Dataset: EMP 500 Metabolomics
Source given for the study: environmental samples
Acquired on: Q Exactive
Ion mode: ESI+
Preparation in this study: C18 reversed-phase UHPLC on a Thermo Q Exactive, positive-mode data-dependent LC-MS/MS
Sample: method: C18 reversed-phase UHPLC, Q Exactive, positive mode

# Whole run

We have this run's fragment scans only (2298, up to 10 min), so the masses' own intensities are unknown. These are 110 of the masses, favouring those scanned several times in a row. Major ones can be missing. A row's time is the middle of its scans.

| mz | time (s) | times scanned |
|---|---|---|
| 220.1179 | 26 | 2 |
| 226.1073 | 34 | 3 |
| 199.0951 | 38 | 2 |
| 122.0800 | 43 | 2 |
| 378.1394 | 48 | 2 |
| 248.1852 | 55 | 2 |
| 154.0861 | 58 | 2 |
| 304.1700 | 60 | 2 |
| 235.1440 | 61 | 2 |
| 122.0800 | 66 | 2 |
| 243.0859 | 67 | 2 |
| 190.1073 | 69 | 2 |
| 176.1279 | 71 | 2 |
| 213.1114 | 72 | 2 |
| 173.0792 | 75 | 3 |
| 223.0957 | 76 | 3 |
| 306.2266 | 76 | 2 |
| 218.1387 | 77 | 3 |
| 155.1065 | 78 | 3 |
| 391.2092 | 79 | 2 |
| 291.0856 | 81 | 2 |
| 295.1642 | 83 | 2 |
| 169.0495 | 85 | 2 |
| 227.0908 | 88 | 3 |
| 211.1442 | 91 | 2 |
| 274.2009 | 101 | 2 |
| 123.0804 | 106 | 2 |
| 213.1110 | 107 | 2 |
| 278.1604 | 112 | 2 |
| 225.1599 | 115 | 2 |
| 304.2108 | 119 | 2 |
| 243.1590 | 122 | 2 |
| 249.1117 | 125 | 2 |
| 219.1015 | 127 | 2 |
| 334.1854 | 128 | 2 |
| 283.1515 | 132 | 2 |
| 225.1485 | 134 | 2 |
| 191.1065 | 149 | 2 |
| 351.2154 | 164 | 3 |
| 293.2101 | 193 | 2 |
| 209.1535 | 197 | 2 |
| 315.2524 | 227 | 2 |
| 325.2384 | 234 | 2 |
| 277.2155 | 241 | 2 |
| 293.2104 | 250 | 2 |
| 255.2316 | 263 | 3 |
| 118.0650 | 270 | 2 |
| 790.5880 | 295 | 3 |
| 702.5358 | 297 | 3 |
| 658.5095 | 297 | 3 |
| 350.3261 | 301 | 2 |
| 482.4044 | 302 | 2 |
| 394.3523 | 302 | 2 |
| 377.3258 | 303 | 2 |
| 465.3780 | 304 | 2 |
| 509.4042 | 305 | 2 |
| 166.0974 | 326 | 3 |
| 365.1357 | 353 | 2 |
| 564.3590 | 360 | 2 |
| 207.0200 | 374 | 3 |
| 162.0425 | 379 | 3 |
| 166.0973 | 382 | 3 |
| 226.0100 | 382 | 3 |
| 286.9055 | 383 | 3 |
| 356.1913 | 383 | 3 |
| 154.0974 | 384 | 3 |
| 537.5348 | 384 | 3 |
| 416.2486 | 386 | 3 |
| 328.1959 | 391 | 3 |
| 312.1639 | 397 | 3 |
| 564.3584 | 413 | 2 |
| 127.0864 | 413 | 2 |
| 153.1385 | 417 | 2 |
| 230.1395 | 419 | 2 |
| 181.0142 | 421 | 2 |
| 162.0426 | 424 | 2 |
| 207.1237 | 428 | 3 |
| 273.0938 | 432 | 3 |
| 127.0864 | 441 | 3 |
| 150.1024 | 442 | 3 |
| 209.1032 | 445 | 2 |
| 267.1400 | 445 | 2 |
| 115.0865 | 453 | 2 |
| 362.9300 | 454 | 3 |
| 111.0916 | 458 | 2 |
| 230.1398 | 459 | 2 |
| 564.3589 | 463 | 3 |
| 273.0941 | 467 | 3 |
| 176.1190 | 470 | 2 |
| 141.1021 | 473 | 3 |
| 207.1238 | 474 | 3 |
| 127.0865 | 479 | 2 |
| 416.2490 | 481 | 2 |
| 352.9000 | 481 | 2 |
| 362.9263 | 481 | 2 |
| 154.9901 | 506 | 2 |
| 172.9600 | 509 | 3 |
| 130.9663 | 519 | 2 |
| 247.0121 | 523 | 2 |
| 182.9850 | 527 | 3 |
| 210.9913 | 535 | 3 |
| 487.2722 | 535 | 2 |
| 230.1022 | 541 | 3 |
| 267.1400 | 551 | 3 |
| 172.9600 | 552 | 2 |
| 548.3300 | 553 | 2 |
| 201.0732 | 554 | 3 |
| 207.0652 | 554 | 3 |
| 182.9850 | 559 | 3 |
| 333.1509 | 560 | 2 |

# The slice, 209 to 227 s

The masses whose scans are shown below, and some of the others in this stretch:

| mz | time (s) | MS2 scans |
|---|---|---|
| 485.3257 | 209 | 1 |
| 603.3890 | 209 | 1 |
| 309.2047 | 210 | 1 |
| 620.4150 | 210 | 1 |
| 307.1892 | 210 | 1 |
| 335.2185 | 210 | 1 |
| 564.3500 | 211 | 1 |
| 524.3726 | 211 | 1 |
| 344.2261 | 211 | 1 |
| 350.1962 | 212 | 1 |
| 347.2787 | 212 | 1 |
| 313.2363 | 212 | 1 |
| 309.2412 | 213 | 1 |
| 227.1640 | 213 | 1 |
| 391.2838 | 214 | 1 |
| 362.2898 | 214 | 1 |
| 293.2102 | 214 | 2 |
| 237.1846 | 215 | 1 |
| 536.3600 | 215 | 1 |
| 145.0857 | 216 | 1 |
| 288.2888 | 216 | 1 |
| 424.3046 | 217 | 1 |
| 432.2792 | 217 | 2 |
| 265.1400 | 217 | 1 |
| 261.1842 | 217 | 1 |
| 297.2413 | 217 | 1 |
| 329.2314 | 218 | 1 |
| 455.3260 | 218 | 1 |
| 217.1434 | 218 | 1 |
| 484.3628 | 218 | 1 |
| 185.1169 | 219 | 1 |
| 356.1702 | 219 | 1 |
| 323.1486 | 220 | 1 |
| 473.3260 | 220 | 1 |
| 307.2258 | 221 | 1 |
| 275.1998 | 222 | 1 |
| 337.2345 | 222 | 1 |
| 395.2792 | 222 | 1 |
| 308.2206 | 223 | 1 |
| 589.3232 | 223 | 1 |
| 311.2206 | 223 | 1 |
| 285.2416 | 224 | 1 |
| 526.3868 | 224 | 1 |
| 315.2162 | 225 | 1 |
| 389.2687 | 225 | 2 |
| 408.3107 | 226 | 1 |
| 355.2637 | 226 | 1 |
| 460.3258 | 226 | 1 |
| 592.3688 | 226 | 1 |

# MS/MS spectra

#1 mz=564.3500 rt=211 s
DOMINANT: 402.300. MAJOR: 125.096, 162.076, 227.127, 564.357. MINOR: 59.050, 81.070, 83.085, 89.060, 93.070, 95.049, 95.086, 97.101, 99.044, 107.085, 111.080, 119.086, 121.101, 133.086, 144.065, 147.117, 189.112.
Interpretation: Tentative formulas, best first: C31H50NO8+, score 0.32. By mass alone: 147.117 C11H15+, 144.065 C6H10NO3+, 133.086 C6H13O3+, 125.096 C8H13O+, 121.101 C9H13+, 119.086 C9H11+, 111.080 C7H11O+, 107.085 C8H11+, 99.044 C5H7O2+, 97.101 C7H13+, 95.086 C7H11+, 95.049 C6H7O+, 93.070 C7H9+, 89.060 C4H9O2+, 83.085 C6H11+, 81.070 C6H9+, 59.050 C3H7O+.

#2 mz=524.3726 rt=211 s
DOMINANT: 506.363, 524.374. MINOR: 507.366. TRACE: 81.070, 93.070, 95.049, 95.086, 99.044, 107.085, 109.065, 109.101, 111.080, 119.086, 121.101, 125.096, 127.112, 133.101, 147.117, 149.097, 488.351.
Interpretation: Tentative composition C26H55NO7P+. This scan alone may not settle the call.
Peak assignments: 107.085: C8H11+; 506.363: C26H53NO6P+ loss of H2O; 524.374: C26H55NO7P+ precursor

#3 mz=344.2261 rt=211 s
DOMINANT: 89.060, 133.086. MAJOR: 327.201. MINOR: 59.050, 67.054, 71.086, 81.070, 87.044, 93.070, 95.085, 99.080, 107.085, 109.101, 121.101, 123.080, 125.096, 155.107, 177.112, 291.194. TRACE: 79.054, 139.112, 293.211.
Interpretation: [M+NH4]+ of C14H30O8; best candidate, uncertain: heptaethylene glycol, OCCOCCOCCOCCOCCOCCOCCO.
Peak assignments: 59.050: C3H7O+; 67.054: C5H7+; 71.086: C5H11+; 79.054: C6H7+; 81.070: C6H9+; 87.044: C4H7O2+; 89.060: C4H9O2+; 93.070: C7H9+; 95.085: C7H11+; 99.080: C6H11O+; 107.085: C8H11+; 109.101: C8H13+; 121.101: C9H13+; 123.080: C8H11O+; 125.096: C8H13O+; 133.086: C6H13O3+; 139.112: C9H15O+; 155.107: C9H15O2+; 177.112: C8H17O4+; 327.201: C14H31O8+ loss of NH3
Ranked candidates for C14H30O8 [M+NH4]+: heptaethylene glycol, OCCOCCOCCOCCOCCOCCOCCO: 0.63; not listed: 0.37

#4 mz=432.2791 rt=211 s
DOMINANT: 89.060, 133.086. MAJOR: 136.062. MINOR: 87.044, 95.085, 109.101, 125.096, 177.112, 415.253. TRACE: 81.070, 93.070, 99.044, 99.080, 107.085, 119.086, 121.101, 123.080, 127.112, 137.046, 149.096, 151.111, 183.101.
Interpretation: [M+NH4]+ of C18H38O10, probably Nonaethylene glycol, OCCOCCOCCOCCOCCOCCOCCOCCOCCO.
Peak assignments: 81.070: C6H9+; 87.044: C4H7O2+; 89.060: C4H9O2+; 95.085: C7H11+; 109.101: C8H13+; 125.096: C8H13O+; 133.086: C6H13O3+; 177.112: C8H17O4+; 415.253: C18H39O10+ loss of NH3
Ranked candidates for C18H38O10 [M+NH4]+: Nonaethylene glycol, OCCOCCOCCOCCOCCOCCOCCOCCOCCO: 0.82; not listed: 0.18

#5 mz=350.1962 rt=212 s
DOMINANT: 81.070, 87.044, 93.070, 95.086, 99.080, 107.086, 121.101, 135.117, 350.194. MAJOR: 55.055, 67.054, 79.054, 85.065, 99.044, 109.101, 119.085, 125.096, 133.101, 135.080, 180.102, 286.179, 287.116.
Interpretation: Ion formula C19H28NO5+; adduct and structure open.
Peak assignments: 55.055: C4H7+; 67.054: C5H7+; 79.054: C6H7+; 81.070: C6H9+; 85.065: C5H9O+; 87.044: C4H7O2+; 93.070: C7H9+; 95.086: C7H11+; 99.044: C5H7O2+; 99.080: C6H11O+; 107.086: C8H11+; 109.101: C8H13+; 119.085: C9H11+; 121.101: C9H13+; 125.096: C8H13O+; 133.101: C10H13+; 135.080: C9H11O+; 135.117: C10H15+; 180.102: C10H14NO2+ loss of C9H14O3; 286.179: C18H24NO2+ loss of CH2O2 + H2O; 350.194: C19H28NO5+ precursor

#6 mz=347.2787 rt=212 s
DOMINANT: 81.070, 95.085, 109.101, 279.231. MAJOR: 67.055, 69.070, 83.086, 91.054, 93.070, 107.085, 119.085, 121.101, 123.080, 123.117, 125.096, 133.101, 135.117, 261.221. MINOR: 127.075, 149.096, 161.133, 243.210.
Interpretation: Ion C19H39O5+, likely [M+H]+ of C19H38O5; structure open. Class: Fatty Acyls.
Peak assignments: 67.055: C5H7+; 69.070: C5H9+; 81.070: C6H9+; 83.086: C6H11+; 91.054: C7H7+; 93.070: C7H9+; 95.085: C7H11+; 107.085: C8H11+; 109.101: C8H13+; 119.085: C9H11+; 121.101: C9H13+; 123.080: C8H11O+; 123.117: C9H15+; 125.096: C8H13O+; 127.075: C7H11O2+; 133.101: C10H13+; 135.117: C10H15+; 149.096: C10H13O+; 161.133: C12H17+; 243.210: C18H27+; 261.221: C18H29O+; 279.231: C18H31O2+
Ranked candidates for C19H38O5 [M+H]+: methyl 9,10,18-trihydroxyoctadecanoate, COC(=O)CCCCCCCC(O)C(O)CCCCCCCCO: 0.04; 9,18-dihydroxy-10-methoxyoctadecanoic acid, COC(CCCCCCCCO)C(O)CCCCCCCC(=O)O: 0.04; 10,18-dihydroxy-9-methoxyoctadecanoic acid, COC(CCCCCCCC(=O)O)C(O)CCCCCCCCO: 0.04; not listed: 0.88

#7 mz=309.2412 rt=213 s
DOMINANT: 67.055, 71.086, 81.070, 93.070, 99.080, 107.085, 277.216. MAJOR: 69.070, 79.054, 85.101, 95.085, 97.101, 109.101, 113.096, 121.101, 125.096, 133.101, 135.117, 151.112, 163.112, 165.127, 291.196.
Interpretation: Likely the lipid FA 18:3;O methyl ester (C19H32O3, [M+H]+).
Peak assignments: 67.055: C5H7+; 69.070: C5H9+; 71.086: C5H11+; 79.054: C6H7+; 81.070: C6H9+; 85.101: C6H13+; 93.070: C7H9+; 95.085: C7H11+; 97.101: C7H13+; 99.080: C6H11O+; 107.085: C8H11+; 109.101: C8H13+; 113.096: C7H13O+ loss of C12H20O2; 121.101: C9H13+ loss of C10H20O3; 125.096: C8H13O+ loss of C11H20O2; 133.101: C10H13+ loss of C9H20O3; 135.117: C10H15+ loss of C9H18O3; 151.112: C10H15O+ loss of C9H18O2; 163.112: C11H15O+ loss of C8H18O2; 165.127: C11H17O+ loss of C8H16O2; 277.216: C18H29O2+ loss of CH4O

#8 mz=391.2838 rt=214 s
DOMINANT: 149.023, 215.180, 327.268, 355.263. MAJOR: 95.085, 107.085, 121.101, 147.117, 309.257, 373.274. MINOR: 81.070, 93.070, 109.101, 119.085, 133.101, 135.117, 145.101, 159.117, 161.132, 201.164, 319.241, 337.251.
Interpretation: Formula C24H38O4, ion [M+H]+. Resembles 12-Ketolithocholic acid (CC(CCC(=O)O)C1CCC2C3CCC4CC(O)CCC4(C)C3CC(=O)C12C) but not peak for peak; possibly an isomer.
Peak assignments: 95.085: C7H11+; 107.085: C8H11+; 109.101: C8H13+; 119.085: C9H11+; 121.101: C9H13+; 133.101: C10H13+; 135.117: C10H15+; 145.101: C11H13+; 147.117: C11H15+; 159.117: C12H15+; 161.132: C12H17+; 201.164: C15H21+ loss of C9H18O4; 215.180: C16H23+ loss of C8H16O4; 309.257: C23H33+; 319.241: C24H31+; 327.268: C23H35O+ loss of CH2O2 + H2O; 337.251: C24H33O+ loss of 3 H2O; 355.263: C24H35O2+ loss of 2 H2O; 373.274: C24H37O3+ loss of H2O

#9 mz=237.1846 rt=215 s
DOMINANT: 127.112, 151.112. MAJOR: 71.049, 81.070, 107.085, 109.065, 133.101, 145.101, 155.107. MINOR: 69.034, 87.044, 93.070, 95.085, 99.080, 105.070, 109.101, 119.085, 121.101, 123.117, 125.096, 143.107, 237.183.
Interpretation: Ion formula C15H25O2+; adduct and structure open.
Peak assignments: 69.034: C4H5O+ loss of C11H20O; 71.049: C4H7O+ loss of C11H18O; 81.070: C6H9+ loss of C9H16O2; 87.044: C4H7O2+ loss of C11H18; 93.070: C7H9+ loss of C8H16O2; 95.085: C7H11+ loss of C8H14O2; 99.080: C6H11O+ loss of C9H14O; 105.070: C8H9+ loss of C7H16O2; 107.085: C8H11+ loss of C7H14O2; 109.065: C7H9O+ loss of C8H16O; 109.101: C8H13+ loss of C7H12O2; 119.085: C9H11+ loss of C6H14O2; 121.101: C9H13+ loss of C6H12O2; 123.117: C9H15+ loss of C6H10O2; 125.096: C8H13O+ loss of C7H12O; 127.112: C8H15O+ loss of C7H10O; 133.101: C10H13+ loss of C5H12O2; 143.107: C8H15O2+ loss of C7H10; 151.112: C10H15O+ loss of C5H10O; 155.107: C9H15O2+ loss of C6H10; 237.183: C15H25O2+ precursor

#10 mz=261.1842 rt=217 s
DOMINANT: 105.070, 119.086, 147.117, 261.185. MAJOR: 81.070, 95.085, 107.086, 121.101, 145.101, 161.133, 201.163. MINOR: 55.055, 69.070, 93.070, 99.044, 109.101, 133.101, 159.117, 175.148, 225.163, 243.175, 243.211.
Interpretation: Ion formula C17H25O2+; adduct and structure open.
Peak assignments: 55.055: C4H7+; 69.070: C5H9+ loss of C12H16O2; 81.070: C6H9+ loss of C11H16O2; 93.070: C7H9+ loss of C10H16O2; 95.085: C7H11+ loss of C10H14O2; 99.044: C5H7O2+ loss of C12H18; 105.070: C8H9+ loss of C9H16O2; 107.086: C8H11+ loss of C9H14O2; 109.101: C8H13+ loss of C9H12O2; 119.086: C9H11+ loss of C8H14O2; 121.101: C9H13+ loss of C8H12O2; 133.101: C10H13+ loss of C7H12O2; 145.101: C11H13+ loss of C6H12O2; 147.117: C11H15+ loss of C6H10O2; 159.117: C12H15+ loss of C5H10O2; 161.133: C12H17+ loss of C5H8O2; 175.148: C13H19+ loss of C4H6O2; 201.163: C15H21+ loss of C2H4O2; 225.163: C17H21+ loss of 2 H2O; 243.175: C17H23O+ loss of H2O; 261.185: C17H25O2+ precursor

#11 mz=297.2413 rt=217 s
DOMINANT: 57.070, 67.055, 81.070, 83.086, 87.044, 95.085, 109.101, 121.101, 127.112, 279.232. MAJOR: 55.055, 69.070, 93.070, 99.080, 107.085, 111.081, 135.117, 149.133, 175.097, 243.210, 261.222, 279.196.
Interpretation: Ion formula C18H33O3+; adduct and structure open.
Peak assignments: 55.055: C4H7+; 57.070: C4H9+; 67.055: C5H7+; 69.070: C5H9+; 81.070: C6H9+; 83.086: C6H11+; 87.044: C4H7O2+; 93.070: C7H9+; 95.085: C7H11+; 99.080: C6H11O+ loss of C12H22O2; 107.085: C8H11+ loss of C10H22O3; 109.101: C8H13+ loss of C10H20O3; 111.081: C7H11O+ loss of C11H22O2; 121.101: C9H13+ loss of C9H20O3; 127.112: C8H15O+ loss of C10H18O2; 135.117: C10H15+ loss of C8H18O3; 149.133: C11H17+ loss of C7H16O3; 243.210: C18H27+ loss of 3 H2O; 261.222: C18H29O+ loss of 2 H2O; 279.232: C18H31O2+ loss of H2O

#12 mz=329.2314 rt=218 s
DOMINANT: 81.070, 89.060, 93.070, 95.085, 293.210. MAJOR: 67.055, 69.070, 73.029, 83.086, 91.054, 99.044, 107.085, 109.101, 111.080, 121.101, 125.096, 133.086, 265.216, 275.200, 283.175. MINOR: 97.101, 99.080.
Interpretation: Ion C18H33O5+, likely [M+H]+ of C18H32O5; structure open.
Peak assignments: 67.055: C5H7+; 69.070: C5H9+; 73.029: C3H5O2+; 81.070: C6H9+; 83.086: C6H11+; 91.054: C7H7+; 93.070: C7H9+; 95.085: C7H11+; 97.101: C7H13+; 99.044: C5H7O2+; 99.080: C6H11O+; 107.085: C8H11+; 109.101: C8H13+; 111.080: C7H11O+; 121.101: C9H13+; 125.096: C8H13O+; 265.216: C17H29O2+ loss of CH2O2 + H2O; 275.200: C18H27O2+ loss of 3 H2O; 293.210: C18H29O3+ loss of 2 H2O

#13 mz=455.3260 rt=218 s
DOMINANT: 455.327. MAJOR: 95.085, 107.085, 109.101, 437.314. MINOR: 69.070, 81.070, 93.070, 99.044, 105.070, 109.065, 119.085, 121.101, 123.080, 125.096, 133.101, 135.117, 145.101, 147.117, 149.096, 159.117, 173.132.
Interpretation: Level 4: C28H42N2O3 | [M+H]+.
Peak assignments: 69.070: C5H9+; 81.070: C6H9+; 93.070: C7H9+; 95.085: C7H11+; 99.044: C5H7O2+; 105.070: C8H9+; 107.085: C8H11+; 109.065: C7H9O+; 109.101: C8H13+; 119.085: C9H11+; 121.101: C9H13+; 123.080: C8H11O+; 125.096: C8H13O+; 133.101: C10H13+; 135.117: C10H15+; 145.101: C11H13+; 147.117: C11H15+; 149.096: C10H13O+; 159.117: C12H15+; 173.132: C13H17+; 437.314: C28H41N2O2+ loss of H2O; 455.327: C28H43N2O3+ precursor

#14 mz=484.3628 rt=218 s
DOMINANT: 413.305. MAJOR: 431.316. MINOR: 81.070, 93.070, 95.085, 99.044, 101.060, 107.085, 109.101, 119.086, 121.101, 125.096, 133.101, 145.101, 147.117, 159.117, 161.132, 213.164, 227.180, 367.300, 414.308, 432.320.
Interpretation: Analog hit: trihydroxycholestanoic acid | CC(CCCC(C)C1CCC2C3C(O)CC4CC(O)CCC4(C)C3CC(O)C12C)C(=O)O | [M+NH4]+ | delta +15.9949 | +O. Likely C27H46O6, observed as [M+NH4]+. Likely change: an extra oxygen (hydroxylated or oxidized form). The formula is firmer than the structure.
Peak assignments: 81.070: C6H9+; 93.070: C7H9+; 95.085: C7H11+; 107.085: C8H11+; 109.101: C8H13+; 119.086: C9H11+; 121.101: C9H13+; 125.096: C8H13O+; 133.101: C10H13+; 145.101: C11H13+; 147.117: C11H15+; 159.117: C12H15+; 161.132: C12H17+; 213.164: C16H21+; 227.180: C17H23+; 413.305: C27H41O3+; 431.316: C27H43O4+ loss of 2 H2O + NH3

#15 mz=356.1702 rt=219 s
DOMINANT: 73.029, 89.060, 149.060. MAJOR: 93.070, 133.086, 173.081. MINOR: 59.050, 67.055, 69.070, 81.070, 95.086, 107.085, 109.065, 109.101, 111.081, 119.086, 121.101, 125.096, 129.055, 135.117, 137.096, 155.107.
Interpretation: Ion C17H26NO7+, likely [M+NH4]+ of C17H22O7; structure open.
Peak assignments: 59.050: C3H7O+; 67.055: C5H7+; 69.070: C5H9+; 73.029: C3H5O2+; 81.070: C6H9+; 89.060: C4H9O2+; 93.070: C7H9+; 95.086: C7H11+; 107.085: C8H11+; 109.065: C7H9O+; 109.101: C8H13+; 111.081: C7H11O+; 119.086: C9H11+; 121.101: C9H13+; 125.096: C8H13O+; 129.055: C6H9O3+; 133.086: C6H13O3+; 135.117: C10H15+; 137.096: C9H13O+; 149.060: C9H9O2+; 155.107: C9H15O2+; 173.081: C8H13O4+ loss of C9H13NO3

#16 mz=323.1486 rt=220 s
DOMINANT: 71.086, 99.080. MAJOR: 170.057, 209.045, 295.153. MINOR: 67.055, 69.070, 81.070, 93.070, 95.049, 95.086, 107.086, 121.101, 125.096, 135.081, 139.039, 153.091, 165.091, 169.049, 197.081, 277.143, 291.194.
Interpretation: Ion formula C17H23O6+; adduct and structure open.
Peak assignments: 67.055: C5H7+; 69.070: C5H9+; 71.086: C5H11+; 81.070: C6H9+; 93.070: C7H9+; 95.049: C6H7O+; 95.086: C7H11+; 99.080: C6H11O+; 107.086: C8H11+; 121.101: C9H13+; 125.096: C8H13O+ loss of C9H10O5; 135.081: C9H11O+ loss of C8H12O5; 139.039: C7H7O3+ loss of C10H16O3; 153.091: C9H13O2+ loss of C8H10O4; 165.091: C10H13O2+ loss of C7H10O4; 169.049: C8H9O4+ loss of C9H14O2; 170.057: C8H10O4+•; 197.081: C10H13O4+ loss of C7H10O2; 209.045: C10H9O5+ loss of C7H14O; 277.143: C16H21O4+ loss of CH2O2; 295.153: C16H23O5+ loss of CO

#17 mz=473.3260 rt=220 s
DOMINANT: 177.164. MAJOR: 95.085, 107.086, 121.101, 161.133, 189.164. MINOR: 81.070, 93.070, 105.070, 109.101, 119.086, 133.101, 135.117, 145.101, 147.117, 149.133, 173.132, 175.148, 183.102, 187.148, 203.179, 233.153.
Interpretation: Ion C29H45O5+, likely [M+H]+ of C29H44O5; structure open.
Peak assignments: 81.070: C6H9+; 93.070: C7H9+; 95.085: C7H11+; 105.070: C8H9+; 107.086: C8H11+; 109.101: C8H13+; 119.086: C9H11+; 121.101: C9H13+; 133.101: C10H13+; 135.117: C10H15+; 145.101: C11H13+; 147.117: C11H15+; 149.133: C11H17+; 161.133: C12H17+; 173.132: C13H17+; 175.148: C13H19+; 177.164: C13H21+; 183.102: C10H15O3+; 187.148: C14H19+; 189.164: C14H21+; 203.179: C15H23+; 233.153: C15H21O2+

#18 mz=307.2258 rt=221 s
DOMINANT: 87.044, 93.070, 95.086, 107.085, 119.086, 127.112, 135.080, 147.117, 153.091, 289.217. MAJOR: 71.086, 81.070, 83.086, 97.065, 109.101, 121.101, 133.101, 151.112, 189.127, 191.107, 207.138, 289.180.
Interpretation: Ion C19H31O3+, likely [M+H]+ of C19H30O3; structure open.
Peak assignments: 71.086: C5H11+; 81.070: C6H9+; 83.086: C6H11+; 87.044: C4H7O2+; 93.070: C7H9+; 95.086: C7H11+; 97.065: C6H9O+; 107.085: C8H11+; 109.101: C8H13+ loss of C11H18O3; 119.086: C9H11+ loss of C10H20O3; 121.101: C9H13+ loss of C10H18O3; 127.112: C8H15O+ loss of C11H16O2; 133.101: C10H13+ loss of C9H18O3; 135.080: C9H11O+ loss of C10H20O2; 147.117: C11H15+ loss of C8H16O3; 151.112: C10H15O+ loss of C9H16O2; 153.091: C9H13O2+ loss of C10H18O; 189.127: C13H17O+ loss of C6H14O2; 191.107: C12H15O2+ loss of C7H16O; 207.138: C13H19O2+ loss of C6H12O; 289.217: C19H29O2+ loss of H2O

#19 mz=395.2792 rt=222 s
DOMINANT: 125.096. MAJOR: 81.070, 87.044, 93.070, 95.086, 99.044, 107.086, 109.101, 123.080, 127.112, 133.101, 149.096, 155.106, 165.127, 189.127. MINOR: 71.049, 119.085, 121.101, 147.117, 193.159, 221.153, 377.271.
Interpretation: Ion formula C23H39O5+; adduct and structure open.
Peak assignments: 71.049: C4H7O+; 81.070: C6H9+; 87.044: C4H7O2+; 93.070: C7H9+; 95.086: C7H11+; 99.044: C5H7O2+; 107.086: C8H11+; 109.101: C8H13+; 119.085: C9H11+; 121.101: C9H13+; 123.080: C8H11O+; 125.096: C8H13O+; 127.112: C8H15O+; 133.101: C10H13+; 147.117: C11H15+; 149.096: C10H13O+; 155.106: C9H15O2+; 165.127: C11H17O+; 189.127: C13H17O+; 193.159: C13H21O+; 221.153: C14H21O2+ loss of C9H18O3

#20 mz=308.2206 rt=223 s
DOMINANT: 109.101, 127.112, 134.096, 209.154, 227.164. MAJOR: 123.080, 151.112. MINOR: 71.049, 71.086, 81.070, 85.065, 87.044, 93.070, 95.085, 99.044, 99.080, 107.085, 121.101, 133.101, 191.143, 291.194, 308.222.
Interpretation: Ion formula C18H30NO3+; adduct and structure open.
Peak assignments: 71.049: C4H7O+; 71.086: C5H11+; 81.070: C6H9+; 85.065: C5H9O+; 87.044: C4H7O2+; 93.070: C7H9+; 95.085: C7H11+; 99.044: C5H7O2+; 99.080: C6H11O+; 107.085: C8H11+; 109.101: C8H13+ loss of C10H17NO3; 121.101: C9H13+ loss of C9H17NO3; 123.080: C8H11O+ loss of C10H19NO2; 127.112: C8H15O+ loss of C10H15NO2; 133.101: C10H13+ loss of C8H17NO3; 134.096: C9H12N+ loss of C9H18O3; 151.112: C10H15O+ loss of C8H15NO2; 191.143: C13H19O+ loss of C5H11NO2; 209.154: C13H21O2+ loss of C5H9NO; 227.164: C13H23O3+ loss of C5H7N; 291.194: C18H27O3+ loss of NH3; 308.222: C18H30NO3+ precursor

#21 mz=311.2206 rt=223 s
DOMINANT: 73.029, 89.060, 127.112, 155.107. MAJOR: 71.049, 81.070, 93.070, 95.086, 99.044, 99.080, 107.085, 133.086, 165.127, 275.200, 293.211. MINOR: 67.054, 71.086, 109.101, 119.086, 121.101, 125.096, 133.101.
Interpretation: Tentative composition C18H31O4+.
Peak assignments: 67.054: C5H7+; 71.049: C4H7O+; 71.086: C5H11+; 73.029: C3H5O2+; 81.070: C6H9+; 93.070: C7H9+; 95.086: C7H11+; 99.044: C5H7O2+; 99.080: C6H11O+; 107.085: C8H11+; 109.101: C8H13+; 119.086: C9H11+ loss of C9H20O4; 121.101: C9H13+ loss of C9H18O4; 125.096: C8H13O+ loss of C10H18O3; 127.112: C8H15O+ loss of C10H16O3; 133.101: C10H13+ loss of C8H18O4; 155.107: C9H15O2+ loss of C9H16O2; 165.127: C11H17O+ loss of C7H14O3; 275.200: C18H27O2+ loss of 2 H2O; 293.211: C18H29O3+ loss of H2O

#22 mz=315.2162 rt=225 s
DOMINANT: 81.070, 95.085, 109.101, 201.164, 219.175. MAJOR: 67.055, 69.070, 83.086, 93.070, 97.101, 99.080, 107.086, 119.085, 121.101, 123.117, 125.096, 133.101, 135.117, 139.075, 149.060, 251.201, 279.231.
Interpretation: Ion C17H31O5+, likely [M+H]+ of C17H30O5; structure open.
Peak assignments: 67.055: C5H7+; 69.070: C5H9+; 81.070: C6H9+; 83.086: C6H11+; 93.070: C7H9+; 95.085: C7H11+; 97.101: C7H13+; 99.080: C6H11O+; 107.086: C8H11+; 109.101: C8H13+; 119.085: C9H11+; 121.101: C9H13+ loss of C8H18O5; 123.117: C9H15+ loss of C8H16O5; 125.096: C8H13O+ loss of C9H18O4; 133.101: C10H13+; 135.117: C10H15+ loss of C7H16O5; 139.075: C8H11O2+ loss of C9H20O3; 149.060: C9H9O2+; 201.164: C15H21+; 219.175: C15H23O+; 251.201: C16H27O2+ loss of CH2O2 + H2O

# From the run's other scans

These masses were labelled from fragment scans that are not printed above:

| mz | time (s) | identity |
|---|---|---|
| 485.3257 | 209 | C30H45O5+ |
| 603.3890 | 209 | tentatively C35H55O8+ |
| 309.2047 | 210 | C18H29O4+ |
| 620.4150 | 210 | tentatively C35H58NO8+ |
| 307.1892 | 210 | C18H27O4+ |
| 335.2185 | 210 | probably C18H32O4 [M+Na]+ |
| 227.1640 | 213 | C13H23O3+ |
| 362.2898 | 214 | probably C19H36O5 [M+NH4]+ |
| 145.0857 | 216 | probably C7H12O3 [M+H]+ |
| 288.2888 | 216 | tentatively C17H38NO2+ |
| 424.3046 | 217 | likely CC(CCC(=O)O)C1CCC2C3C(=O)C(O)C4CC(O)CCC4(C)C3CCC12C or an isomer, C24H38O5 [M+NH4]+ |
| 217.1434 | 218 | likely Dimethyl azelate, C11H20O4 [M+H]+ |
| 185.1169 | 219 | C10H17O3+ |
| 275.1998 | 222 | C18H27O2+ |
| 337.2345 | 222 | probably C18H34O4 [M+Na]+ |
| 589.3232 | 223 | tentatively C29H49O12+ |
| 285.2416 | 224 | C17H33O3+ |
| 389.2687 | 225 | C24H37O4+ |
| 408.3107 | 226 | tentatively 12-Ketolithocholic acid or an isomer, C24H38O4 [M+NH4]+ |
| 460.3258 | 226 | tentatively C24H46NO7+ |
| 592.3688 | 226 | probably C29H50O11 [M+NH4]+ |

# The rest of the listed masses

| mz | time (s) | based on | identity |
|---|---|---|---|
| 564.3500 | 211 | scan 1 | unknown |
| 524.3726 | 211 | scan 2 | tentatively C26H55NO7P+ |
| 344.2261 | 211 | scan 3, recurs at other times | tentatively heptaethylene glycol, C14H30O8 [M+NH4]+, usually a lab contaminant (perhaps background, or a peak's tail) |
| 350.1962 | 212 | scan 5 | C19H28NO5+ |
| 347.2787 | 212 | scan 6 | probably C19H38O5 [M+H]+ |
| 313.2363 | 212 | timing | probably [M+H]+ of the molecule that gives 335.2185 (C18H32O4) |
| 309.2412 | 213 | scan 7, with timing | likely FA 18:3;O methyl ester, C19H32O3 [M+H]+, though it may just be [M+H-2H2O]+ of the molecule that gives 362.2898 (C19H36O5) |
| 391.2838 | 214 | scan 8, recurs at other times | tentatively 12-Ketolithocholic acid or an isomer, C24H38O4 [M+H]+ (perhaps background, or a peak's tail) |
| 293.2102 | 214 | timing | probably [M+H-2H2O]+ of the molecule that gives 329.2314 (C18H32O5) |
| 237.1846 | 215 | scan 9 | C15H25O2+ |
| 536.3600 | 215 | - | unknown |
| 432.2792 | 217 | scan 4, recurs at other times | likely Nonaethylene glycol, C18H38O10 [M+NH4]+, usually a lab contaminant (perhaps background, or a peak's tail) |
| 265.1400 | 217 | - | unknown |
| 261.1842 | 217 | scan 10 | C17H25O2+ |
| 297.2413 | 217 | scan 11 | C18H33O3+ |
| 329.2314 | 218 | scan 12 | probably C18H32O5 [M+H]+ |
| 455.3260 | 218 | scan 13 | probably C28H42N2O3 [M+H]+ |
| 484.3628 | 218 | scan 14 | probably C27H46O6 [M+NH4]+ |
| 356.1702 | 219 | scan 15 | probably C17H22O7 [M+NH4]+ |
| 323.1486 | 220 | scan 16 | C17H23O6+ |
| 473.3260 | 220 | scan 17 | probably C29H44O5 [M+H]+ |
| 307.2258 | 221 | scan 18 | probably C19H30O3 [M+H]+ |
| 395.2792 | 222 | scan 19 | C23H39O5+ |
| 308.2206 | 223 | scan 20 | C18H30NO3+ |
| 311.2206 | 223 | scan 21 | tentatively C18H31O4+ |
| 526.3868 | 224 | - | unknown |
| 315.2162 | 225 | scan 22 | probably C17H30O5 [M+H]+ |
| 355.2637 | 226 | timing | probably [M+H-2H2O]+ of the molecule that gives 408.3107 (tentatively 12-Ketolithocholic acid or an isomer) |

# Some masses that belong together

- At 210 s, 2 masses probably come from one molecule, C18H32O4: 335.2185 [M+Na]+ and 313.2363 [M+H]+.
- At 218 s, 2 masses probably come from one molecule, C18H32O5: 329.2314 [M+H]+ and 293.2102 [M+H-2H2O]+.
- At 226 s, 2 masses probably come from one molecule, tentatively 12-Ketolithocholic acid or an isomer (C24H38O4): 408.3107 [M+NH4]+ and 355.2637 [M+H-2H2O]+.